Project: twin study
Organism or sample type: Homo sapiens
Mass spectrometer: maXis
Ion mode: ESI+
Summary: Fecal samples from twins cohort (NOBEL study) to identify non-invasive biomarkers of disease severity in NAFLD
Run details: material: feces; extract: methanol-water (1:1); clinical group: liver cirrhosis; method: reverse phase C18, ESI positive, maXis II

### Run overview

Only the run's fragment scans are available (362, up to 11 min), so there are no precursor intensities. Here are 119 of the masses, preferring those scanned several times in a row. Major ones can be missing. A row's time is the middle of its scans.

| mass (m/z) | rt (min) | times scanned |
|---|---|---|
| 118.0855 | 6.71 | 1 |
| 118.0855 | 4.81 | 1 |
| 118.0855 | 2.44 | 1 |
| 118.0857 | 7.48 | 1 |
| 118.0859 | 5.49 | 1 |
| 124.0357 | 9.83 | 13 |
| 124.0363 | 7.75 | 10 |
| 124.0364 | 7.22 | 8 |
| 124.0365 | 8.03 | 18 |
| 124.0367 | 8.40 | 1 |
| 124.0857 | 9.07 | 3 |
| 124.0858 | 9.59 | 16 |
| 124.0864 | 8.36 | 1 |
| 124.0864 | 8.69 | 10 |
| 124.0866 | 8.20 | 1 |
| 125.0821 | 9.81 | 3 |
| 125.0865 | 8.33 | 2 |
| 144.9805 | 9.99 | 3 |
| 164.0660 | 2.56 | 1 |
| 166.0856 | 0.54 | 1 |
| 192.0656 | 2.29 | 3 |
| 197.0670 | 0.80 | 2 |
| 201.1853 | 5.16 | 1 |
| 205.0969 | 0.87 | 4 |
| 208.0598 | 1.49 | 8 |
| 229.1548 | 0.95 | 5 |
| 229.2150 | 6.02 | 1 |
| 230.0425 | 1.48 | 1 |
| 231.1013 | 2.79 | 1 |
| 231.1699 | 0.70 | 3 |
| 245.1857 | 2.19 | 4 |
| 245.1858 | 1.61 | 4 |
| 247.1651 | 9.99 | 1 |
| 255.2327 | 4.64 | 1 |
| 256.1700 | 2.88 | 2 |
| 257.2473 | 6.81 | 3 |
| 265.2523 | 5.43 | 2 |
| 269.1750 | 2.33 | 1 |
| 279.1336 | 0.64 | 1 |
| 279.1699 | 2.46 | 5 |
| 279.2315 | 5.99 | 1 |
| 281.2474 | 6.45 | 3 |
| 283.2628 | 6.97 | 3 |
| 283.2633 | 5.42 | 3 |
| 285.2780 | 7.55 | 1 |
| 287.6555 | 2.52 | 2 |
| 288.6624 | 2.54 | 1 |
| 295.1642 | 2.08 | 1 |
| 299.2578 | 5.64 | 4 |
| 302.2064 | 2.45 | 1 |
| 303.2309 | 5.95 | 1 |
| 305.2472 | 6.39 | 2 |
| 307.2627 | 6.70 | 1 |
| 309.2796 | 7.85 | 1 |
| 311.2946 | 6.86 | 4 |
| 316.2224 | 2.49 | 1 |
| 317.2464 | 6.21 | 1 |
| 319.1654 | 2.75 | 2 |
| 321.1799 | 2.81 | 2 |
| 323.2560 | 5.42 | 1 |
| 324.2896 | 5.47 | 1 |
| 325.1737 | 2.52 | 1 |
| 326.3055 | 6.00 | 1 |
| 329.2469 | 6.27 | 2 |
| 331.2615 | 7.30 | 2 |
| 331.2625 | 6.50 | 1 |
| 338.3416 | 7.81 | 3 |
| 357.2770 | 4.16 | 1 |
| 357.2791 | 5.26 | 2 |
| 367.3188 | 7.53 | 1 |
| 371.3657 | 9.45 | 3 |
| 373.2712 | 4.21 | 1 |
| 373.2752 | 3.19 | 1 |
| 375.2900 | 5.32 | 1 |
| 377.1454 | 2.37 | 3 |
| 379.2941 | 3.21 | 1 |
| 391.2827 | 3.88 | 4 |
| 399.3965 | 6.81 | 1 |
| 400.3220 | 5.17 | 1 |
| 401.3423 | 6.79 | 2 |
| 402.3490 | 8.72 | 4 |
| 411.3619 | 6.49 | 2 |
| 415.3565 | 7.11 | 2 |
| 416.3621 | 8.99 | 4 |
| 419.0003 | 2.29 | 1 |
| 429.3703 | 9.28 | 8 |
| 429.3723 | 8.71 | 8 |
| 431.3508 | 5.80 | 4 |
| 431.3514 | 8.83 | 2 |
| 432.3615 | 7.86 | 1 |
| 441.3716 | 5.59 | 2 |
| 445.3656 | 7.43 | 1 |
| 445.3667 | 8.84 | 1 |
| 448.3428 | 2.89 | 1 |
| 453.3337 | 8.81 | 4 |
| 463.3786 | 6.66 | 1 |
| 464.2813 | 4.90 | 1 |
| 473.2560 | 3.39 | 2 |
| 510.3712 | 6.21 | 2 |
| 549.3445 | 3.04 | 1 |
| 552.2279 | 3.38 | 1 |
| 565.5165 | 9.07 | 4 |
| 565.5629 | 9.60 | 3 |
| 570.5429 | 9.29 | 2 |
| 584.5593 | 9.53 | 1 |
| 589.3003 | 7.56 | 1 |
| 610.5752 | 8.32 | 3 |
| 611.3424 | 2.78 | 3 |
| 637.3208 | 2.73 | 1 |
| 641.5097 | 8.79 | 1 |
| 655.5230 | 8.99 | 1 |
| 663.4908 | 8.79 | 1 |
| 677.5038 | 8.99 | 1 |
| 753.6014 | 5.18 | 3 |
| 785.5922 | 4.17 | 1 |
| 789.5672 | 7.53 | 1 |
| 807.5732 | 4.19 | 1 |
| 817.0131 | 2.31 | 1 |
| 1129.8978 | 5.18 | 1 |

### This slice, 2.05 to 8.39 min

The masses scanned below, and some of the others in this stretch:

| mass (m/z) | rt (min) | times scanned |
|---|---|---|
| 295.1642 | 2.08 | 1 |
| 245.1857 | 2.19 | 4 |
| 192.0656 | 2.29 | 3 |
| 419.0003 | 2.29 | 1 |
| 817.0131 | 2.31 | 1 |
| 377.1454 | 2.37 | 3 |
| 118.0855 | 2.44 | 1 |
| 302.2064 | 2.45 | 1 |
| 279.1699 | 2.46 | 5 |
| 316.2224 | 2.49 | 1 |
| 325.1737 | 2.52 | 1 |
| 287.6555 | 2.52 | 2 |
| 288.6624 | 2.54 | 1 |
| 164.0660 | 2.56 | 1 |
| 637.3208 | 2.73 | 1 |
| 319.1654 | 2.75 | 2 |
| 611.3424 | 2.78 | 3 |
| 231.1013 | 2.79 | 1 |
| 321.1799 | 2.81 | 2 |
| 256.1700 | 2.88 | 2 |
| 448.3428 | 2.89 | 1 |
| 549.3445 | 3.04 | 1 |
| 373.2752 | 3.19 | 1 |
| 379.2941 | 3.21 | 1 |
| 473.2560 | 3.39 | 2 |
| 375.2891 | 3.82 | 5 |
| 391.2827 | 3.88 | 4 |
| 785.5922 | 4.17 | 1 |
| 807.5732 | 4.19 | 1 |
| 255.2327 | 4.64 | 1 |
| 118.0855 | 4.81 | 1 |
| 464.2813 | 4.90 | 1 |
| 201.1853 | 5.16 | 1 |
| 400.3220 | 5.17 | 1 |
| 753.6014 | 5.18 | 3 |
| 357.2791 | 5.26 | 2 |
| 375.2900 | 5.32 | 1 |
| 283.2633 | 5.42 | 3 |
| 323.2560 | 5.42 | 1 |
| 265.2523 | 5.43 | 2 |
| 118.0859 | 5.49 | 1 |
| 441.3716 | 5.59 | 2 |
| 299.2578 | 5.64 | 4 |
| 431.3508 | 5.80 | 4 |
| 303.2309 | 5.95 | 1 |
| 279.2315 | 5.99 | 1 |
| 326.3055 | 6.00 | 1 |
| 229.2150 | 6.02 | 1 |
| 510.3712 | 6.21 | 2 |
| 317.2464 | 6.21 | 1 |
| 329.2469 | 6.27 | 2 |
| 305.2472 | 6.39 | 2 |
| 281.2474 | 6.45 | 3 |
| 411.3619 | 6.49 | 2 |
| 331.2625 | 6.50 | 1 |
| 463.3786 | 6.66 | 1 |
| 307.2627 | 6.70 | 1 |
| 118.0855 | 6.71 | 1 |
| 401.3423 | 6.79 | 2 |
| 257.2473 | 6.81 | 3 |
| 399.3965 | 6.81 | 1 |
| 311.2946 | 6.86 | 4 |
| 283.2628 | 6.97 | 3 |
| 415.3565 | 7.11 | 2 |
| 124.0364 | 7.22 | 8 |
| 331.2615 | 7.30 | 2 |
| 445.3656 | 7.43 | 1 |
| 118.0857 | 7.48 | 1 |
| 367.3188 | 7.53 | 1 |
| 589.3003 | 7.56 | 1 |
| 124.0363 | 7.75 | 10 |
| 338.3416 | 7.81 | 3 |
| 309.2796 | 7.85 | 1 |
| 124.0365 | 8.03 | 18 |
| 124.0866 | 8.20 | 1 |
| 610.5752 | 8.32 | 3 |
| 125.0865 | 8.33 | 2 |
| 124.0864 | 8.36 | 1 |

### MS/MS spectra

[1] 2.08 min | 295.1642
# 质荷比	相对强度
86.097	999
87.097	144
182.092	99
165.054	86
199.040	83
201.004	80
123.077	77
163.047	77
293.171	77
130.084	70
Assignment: Likely formula C15H22N2O4 ([M+H]+, ion C15H23N2O4+). Confidence 0.91.
Annotated peaks: m/z 86.097 C5H12N+; m/z 165.054 C9H9O3+

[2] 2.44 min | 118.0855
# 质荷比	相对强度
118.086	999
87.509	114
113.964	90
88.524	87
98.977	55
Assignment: Ion formula probably C5H12NO2+. May be an in-source fragment.

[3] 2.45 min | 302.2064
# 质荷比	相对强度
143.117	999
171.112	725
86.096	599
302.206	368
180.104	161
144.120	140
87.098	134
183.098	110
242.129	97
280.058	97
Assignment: Likely formula C14H27N3O4 ([M+H]+, ion C14H28N3O4+). Confidence 0.90.
Chance of each structure for C14H27N3O4 [M+H]+: Val-Ala-Ile, CCC(C)C(NC(=O)C(C)NC(=O)C(N)C(C)C)C(=O)O: 13%; Gly-Ile-Ile, CCC(C)C(NC(=O)C(NC(=O)CN)C(C)CC)C(=O)O: 12%; Gly-Leu-Ile, CCC(C)C(NC(=O)C(CC(C)C)NC(=O)CN)C(=O)O: 8%; Gly-Ile-Leu, CCC(C)C(NC(=O)CN)C(=O)NC(CC(C)C)C(=O)O: 7%; Ala-Val-Ile, CCC(C)C(NC(=O)C(NC(=O)C(C)N)C(C)C)C(=O)O: 4%; none of these: 56%
Annotated peaks: m/z 86.096 C5H12N+; m/z 143.117 C7H15N2O+; m/z 171.112 C8H15N2O2+; m/z 302.206 C14H28N3O4+ (precursor)

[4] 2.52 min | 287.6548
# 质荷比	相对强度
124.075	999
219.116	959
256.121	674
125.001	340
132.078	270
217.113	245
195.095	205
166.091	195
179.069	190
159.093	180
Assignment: No confident match or formula.

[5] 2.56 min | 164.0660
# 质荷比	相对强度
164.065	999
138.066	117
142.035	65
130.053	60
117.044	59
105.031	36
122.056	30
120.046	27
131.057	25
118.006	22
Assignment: Losses from the precursor: C2H2O to 122.056.

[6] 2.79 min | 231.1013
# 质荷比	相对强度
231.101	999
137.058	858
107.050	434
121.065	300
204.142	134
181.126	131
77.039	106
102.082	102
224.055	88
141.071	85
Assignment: Likely formula C14H14O3 ([M+H]+, ion C14H15O3+). Confidence 0.86.
Chance of each structure for C14H14O3 [M+H]+: Dihydroresveratrol, Oc1ccc(CCc2cc(O)cc(O)c2)cc1: 33%; Demethylbatatasin IV, Oc1cc(O)cc(CCc2ccccc2O)c1: 4%; 4-[2-(4-hydroxyphenyl)ethyl]benzene-1,3-diol, Oc1ccc(CCc2ccc(O)cc2O)cc1: 3%; none of these: 60%
Annotated peaks: m/z 77.039 C6H5+; m/z 121.065 C8H9O+; m/z 137.058 C8H9O2+ loss of C6H6O; m/z 231.101 C14H15O3+ (precursor)

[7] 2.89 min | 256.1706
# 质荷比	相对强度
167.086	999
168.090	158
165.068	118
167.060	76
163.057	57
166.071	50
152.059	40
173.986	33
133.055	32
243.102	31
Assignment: Ion formula probably C17H22NO+. This scan alone may not settle the call. Confidence 0.77.
Annotated peaks: m/z 167.086 C13H11+ loss of C4H11NO

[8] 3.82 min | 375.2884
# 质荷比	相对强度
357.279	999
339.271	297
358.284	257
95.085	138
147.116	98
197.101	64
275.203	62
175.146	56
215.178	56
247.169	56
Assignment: Composition C24H39O3+; not identified further. Confidence 1.00. Likely class: Steroids and steroid derivatives.
Annotated peaks: m/z 95.085 C7H11+; m/z 147.116 C11H15+; m/z 215.178 C16H23+; m/z 247.169 C16H23O2+; m/z 357.279 C24H37O2+ loss of H2O

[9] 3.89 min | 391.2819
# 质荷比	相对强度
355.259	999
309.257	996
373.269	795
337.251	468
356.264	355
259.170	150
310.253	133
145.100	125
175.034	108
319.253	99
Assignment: Ion formula probably C24H39O4+.

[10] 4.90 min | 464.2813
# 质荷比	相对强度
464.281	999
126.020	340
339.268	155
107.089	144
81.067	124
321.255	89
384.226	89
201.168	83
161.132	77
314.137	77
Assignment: Composition C26H42NO4S+; not identified further. Confidence 0.98.
Annotated peaks: m/z 126.020 C2H8NO3S+; m/z 161.132 C12H17+; m/z 321.255 C24H33+; m/z 464.281 C26H42NO4S+ (precursor)

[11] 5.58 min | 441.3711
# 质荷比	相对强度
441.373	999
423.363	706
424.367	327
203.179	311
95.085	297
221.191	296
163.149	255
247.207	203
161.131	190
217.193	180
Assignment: Composition C30H49O2+; not identified further. Confidence 1.00.
Annotated peaks: m/z 95.085 C7H11+; m/z 161.131 C12H17+; m/z 203.179 C15H23+; m/z 217.193 C16H25+; m/z 423.363 C30H47O+ loss of H2O; m/z 441.373 C30H49O2+ (precursor)

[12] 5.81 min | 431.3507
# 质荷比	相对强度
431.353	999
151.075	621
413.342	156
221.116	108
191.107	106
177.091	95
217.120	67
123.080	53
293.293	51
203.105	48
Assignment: Composition C28H47O3+; not identified further. Confidence 1.00.
Annotated peaks: m/z 123.080 C8H11O+; m/z 151.075 C9H11O2+; m/z 177.091 C11H13O2+; m/z 191.107 C12H15O2+; m/z 203.105 C13H15O2+; m/z 221.116 C13H17O3+; m/z 413.342 C28H45O2+ loss of H2O; m/z 431.353 C28H47O3+ (precursor)

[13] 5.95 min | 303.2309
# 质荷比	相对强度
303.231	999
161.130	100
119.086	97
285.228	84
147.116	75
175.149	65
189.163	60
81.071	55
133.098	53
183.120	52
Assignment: Composition C20H31O2+; not identified further.

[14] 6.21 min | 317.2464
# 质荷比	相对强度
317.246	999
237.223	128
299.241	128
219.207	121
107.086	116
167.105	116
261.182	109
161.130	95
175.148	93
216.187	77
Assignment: Ion formula probably C21H33O2+. This scan alone may not settle the call.

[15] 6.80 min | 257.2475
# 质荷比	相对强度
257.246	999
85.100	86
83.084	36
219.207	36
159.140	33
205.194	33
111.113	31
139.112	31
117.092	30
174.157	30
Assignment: Composition C16H33O2+; not identified further.

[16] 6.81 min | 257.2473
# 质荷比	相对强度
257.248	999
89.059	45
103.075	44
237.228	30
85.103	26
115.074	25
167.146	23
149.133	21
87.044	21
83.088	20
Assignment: Composition C16H33O2+; not identified further.

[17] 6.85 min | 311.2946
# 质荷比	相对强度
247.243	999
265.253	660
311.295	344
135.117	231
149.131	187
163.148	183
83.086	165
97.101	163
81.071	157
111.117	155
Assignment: Composition C20H39O2+; not identified further. This scan alone may not settle the call. Confidence 0.97.
Annotated peaks: m/z 83.086 C6H11+; m/z 97.101 C7H13+; m/z 111.117 C8H15+; m/z 135.117 C10H15+; m/z 149.131 C11H17+; m/z 163.148 C12H19+; m/z 265.253 C18H33O+ loss of C2H6O; m/z 311.295 C20H39O2+ (precursor)

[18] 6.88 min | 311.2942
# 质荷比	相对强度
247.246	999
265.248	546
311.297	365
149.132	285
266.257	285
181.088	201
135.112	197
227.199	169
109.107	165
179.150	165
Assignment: Composition C20H39O2+; not identified further. Some main peaks are unassigned, so the spectrum may be mixed.

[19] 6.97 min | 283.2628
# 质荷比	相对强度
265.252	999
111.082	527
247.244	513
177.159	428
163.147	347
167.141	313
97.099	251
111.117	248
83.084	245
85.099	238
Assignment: Composition C18H35O2+; not identified further.

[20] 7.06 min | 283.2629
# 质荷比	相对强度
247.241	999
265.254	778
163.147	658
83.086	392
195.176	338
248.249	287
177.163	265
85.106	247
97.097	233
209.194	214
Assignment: Composition C18H35O2+; not identified further.

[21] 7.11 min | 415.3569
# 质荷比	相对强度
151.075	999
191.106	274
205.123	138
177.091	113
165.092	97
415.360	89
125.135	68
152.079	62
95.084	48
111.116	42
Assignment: Ion formula probably C28H47O2+. This scan alone may not settle the call. Confidence 0.81.
Chance of each structure for C28H46O2 [M+H]+: dehydro-gamma-tocopherol, Cc1c(O)cc2c(c1C)OC(C)(CCCC(C)CCCC(C)CCCC(C)C)C=C2: 10%; CC(=CCCC1(C)CCc2cc(O)c(C)c(C)c2O1)CCCC(C)CCCC(C)C: 6%; CC(C)=CCCC(C)CCCC(C)CCCC1(C)CCc2cc(O)c(C)c(C)c2O1: 6%; CC(=CCCC(C)CCCC1(C)CCc2c(C)c(O)cc(C)c2O1)CCCC(C)C: 4%; CC(=CCCC(C)CCCC1(C)CCc2cc(O)c(C)c(C)c2O1)CCCC(C)C: 4%; none of these: 70%
Annotated peaks: m/z 111.116 C8H15+; m/z 151.075 C9H11O2+; m/z 177.091 C11H13O2+; m/z 191.106 C12H15O2+; m/z 415.360 C28H47O2+ (precursor)

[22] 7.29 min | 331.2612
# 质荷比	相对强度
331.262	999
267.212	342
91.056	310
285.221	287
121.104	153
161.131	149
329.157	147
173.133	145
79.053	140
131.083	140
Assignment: Composition C22H35O2+; not identified further. This scan alone may not settle the call.

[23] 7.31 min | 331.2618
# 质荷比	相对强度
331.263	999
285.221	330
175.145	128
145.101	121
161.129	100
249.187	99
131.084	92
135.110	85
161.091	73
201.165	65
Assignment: Composition C22H35O2+; not identified further.

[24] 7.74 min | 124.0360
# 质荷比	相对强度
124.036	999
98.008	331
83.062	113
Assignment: Ion formula probably C4H7NNaO2+. This scan alone may not settle the call.

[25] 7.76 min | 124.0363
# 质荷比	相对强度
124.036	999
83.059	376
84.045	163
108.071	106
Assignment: Ion formula probably C4H7NNaO2+. This scan alone may not settle the call.

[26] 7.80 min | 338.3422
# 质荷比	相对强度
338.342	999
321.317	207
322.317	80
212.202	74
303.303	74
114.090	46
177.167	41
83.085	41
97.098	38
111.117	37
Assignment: Composition C22H44NO+; not identified further. This scan alone may not settle the call.

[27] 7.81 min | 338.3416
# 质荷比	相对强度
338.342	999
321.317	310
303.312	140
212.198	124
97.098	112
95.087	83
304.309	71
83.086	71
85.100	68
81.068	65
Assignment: Composition C22H44NO+; not identified further. This scan alone may not settle the call.

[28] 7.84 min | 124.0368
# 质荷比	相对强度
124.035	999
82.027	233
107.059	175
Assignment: Ion formula probably C4H7NNaO2+. This scan alone may not settle the call. Confidence 0.72.
Annotated peaks: m/z 82.027 C2H5NNaO+ loss of C2H2O

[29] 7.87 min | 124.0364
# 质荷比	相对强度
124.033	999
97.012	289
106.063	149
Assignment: Ion formula probably C4H7NNaO2+. This scan alone may not settle the call.

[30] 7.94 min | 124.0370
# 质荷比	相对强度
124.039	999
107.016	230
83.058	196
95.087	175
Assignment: Ion formula probably C4H7NNaO2+. This scan alone may not settle the call.

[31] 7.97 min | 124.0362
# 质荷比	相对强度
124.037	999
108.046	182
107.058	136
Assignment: Ion formula probably C4H7NNaO2+. This scan alone may not settle the call.

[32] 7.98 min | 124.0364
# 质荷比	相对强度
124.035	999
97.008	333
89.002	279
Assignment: Ion formula probably C4H7NNaO2+. This scan alone may not settle the call.

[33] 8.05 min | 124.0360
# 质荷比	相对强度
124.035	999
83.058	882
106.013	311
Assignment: Ion formula probably C4H7NNaO2+. This scan alone may not settle the call.

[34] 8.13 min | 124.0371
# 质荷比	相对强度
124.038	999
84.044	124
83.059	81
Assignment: Ion formula probably C4H7NNaO2+. This scan alone may not settle the call. Confidence 0.54.
Annotated peaks: m/z 84.044 C4H6NO+ loss of HNaO; m/z 124.038 C4H7NNaO2+ (precursor)

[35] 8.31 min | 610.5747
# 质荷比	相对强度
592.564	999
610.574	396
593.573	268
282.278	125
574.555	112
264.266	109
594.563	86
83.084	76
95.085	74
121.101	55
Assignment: Likely formula C38H75NO4 ([M+H]+, ion C38H76NO4+). Confidence 0.96.
Annotated peaks: m/z 83.084 C6H11+; m/z 95.085 C7H11+; m/z 121.101 C9H13+; m/z 264.266 C18H34N+; m/z 282.278 C18H36NO+; m/z 574.555 C38H72NO2+ loss of 2 H2O; m/z 592.564 C38H74NO3+ loss of H2O; m/z 610.574 C38H76NO4+ (precursor)

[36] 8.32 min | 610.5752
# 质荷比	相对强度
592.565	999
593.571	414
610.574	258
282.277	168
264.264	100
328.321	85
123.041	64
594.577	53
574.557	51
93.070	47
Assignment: Likely formula C38H75NO4 ([M+H]+, ion C38H76NO4+). Confidence 0.98.
Annotated peaks: m/z 93.070 C7H9+; m/z 282.277 C18H36NO+; m/z 328.321 C20H42NO2+; m/z 574.557 C38H72NO2+ loss of 2 H2O; m/z 592.565 C38H74NO3+ loss of H2O; m/z 610.574 C38H76NO4+ (precursor)

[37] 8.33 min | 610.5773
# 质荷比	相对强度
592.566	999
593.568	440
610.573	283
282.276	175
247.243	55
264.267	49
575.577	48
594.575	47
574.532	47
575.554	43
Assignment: Likely formula C38H75NO4 ([M+H]+, ion C38H76NO4+). Confidence 0.97.
Annotated peaks: m/z 264.267 C18H34N+; m/z 592.566 C38H74NO3+ loss of H2O; m/z 610.573 C38H76NO4+ (precursor)

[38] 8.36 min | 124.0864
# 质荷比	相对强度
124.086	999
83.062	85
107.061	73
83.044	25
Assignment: Composition C6H10N3+; not identified further. This scan alone may not settle the call.

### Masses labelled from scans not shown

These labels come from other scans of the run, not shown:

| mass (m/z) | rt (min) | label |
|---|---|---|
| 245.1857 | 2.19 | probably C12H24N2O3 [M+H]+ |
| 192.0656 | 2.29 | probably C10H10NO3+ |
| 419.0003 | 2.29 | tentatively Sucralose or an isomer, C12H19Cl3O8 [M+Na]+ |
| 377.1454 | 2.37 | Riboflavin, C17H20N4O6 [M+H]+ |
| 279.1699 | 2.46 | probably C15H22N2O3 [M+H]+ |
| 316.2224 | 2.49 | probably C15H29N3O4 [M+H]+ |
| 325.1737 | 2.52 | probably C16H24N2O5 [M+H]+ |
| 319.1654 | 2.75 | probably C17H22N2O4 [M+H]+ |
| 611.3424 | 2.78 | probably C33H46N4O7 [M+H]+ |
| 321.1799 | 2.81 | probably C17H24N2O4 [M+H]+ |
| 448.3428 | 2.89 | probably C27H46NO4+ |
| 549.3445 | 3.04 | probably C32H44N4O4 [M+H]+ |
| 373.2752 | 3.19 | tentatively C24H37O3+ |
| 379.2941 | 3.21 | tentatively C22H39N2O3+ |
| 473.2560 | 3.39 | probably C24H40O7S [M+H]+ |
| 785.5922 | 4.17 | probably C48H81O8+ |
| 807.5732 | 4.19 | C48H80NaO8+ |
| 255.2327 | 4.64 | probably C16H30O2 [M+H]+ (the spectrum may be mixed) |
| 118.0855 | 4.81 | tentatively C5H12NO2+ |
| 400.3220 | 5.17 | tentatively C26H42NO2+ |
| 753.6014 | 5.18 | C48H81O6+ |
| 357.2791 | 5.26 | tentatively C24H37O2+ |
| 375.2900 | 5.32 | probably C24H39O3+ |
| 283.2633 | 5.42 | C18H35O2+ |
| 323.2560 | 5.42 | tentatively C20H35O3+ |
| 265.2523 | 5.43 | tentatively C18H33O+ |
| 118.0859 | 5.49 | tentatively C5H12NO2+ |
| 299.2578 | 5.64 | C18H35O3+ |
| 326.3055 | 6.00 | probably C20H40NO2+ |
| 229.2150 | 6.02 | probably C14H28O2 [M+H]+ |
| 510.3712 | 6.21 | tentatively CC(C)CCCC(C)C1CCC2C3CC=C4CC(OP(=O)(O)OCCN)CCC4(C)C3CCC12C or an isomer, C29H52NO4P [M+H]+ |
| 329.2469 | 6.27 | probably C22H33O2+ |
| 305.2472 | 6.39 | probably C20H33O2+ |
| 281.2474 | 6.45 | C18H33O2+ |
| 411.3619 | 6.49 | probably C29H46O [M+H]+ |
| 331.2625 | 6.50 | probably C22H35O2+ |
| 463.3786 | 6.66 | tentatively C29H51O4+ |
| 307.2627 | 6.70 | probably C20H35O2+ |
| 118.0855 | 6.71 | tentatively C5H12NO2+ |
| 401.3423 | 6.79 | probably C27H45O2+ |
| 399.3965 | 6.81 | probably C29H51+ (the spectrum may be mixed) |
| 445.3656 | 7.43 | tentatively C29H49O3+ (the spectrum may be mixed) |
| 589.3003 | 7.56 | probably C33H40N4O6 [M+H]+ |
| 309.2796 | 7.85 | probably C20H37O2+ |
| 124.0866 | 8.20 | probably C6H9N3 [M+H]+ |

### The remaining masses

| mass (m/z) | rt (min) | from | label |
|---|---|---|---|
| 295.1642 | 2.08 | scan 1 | probably C15H22N2O4 [M+H]+ |
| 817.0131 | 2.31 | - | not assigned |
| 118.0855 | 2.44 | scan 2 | tentatively C5H12NO2+ |
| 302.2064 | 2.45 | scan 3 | probably C14H27N3O4 [M+H]+ |
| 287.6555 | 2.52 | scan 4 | not assigned |
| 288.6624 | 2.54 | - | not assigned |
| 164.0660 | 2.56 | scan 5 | not assigned |
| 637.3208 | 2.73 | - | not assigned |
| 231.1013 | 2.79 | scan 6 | probably C14H14O3 [M+H]+ |
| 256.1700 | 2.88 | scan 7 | tentatively C17H22NO+ |
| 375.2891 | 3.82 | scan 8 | C24H39O3+ |
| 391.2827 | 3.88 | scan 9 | tentatively C24H39O4+ |
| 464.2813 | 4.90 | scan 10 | C26H42NO4S+ |
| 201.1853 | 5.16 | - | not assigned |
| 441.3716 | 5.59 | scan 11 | C30H49O2+ |
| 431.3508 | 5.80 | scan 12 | C28H47O3+ |
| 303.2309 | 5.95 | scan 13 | probably C20H31O2+ |
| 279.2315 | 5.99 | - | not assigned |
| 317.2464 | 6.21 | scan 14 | tentatively C21H33O2+ |
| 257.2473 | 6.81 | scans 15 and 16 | probably C16H33O2+ |
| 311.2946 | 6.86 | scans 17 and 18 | probably C20H39O2+ |
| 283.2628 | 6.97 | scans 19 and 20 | probably C18H35O2+ |
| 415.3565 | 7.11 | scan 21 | tentatively C28H47O2+ |
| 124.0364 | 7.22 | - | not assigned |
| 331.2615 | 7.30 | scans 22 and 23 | probably C22H35O2+ |
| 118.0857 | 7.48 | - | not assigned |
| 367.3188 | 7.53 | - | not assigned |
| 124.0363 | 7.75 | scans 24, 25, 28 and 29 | tentatively C4H7NNaO2+ |
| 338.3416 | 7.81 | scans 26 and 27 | probably C22H44NO+ |
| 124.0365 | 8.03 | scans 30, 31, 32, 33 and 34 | tentatively C4H7NNaO2+ |
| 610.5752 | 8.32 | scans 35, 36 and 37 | probably C38H75NO4 [M+H]+ |
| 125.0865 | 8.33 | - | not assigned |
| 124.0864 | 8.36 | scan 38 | probably C6H10N3+ |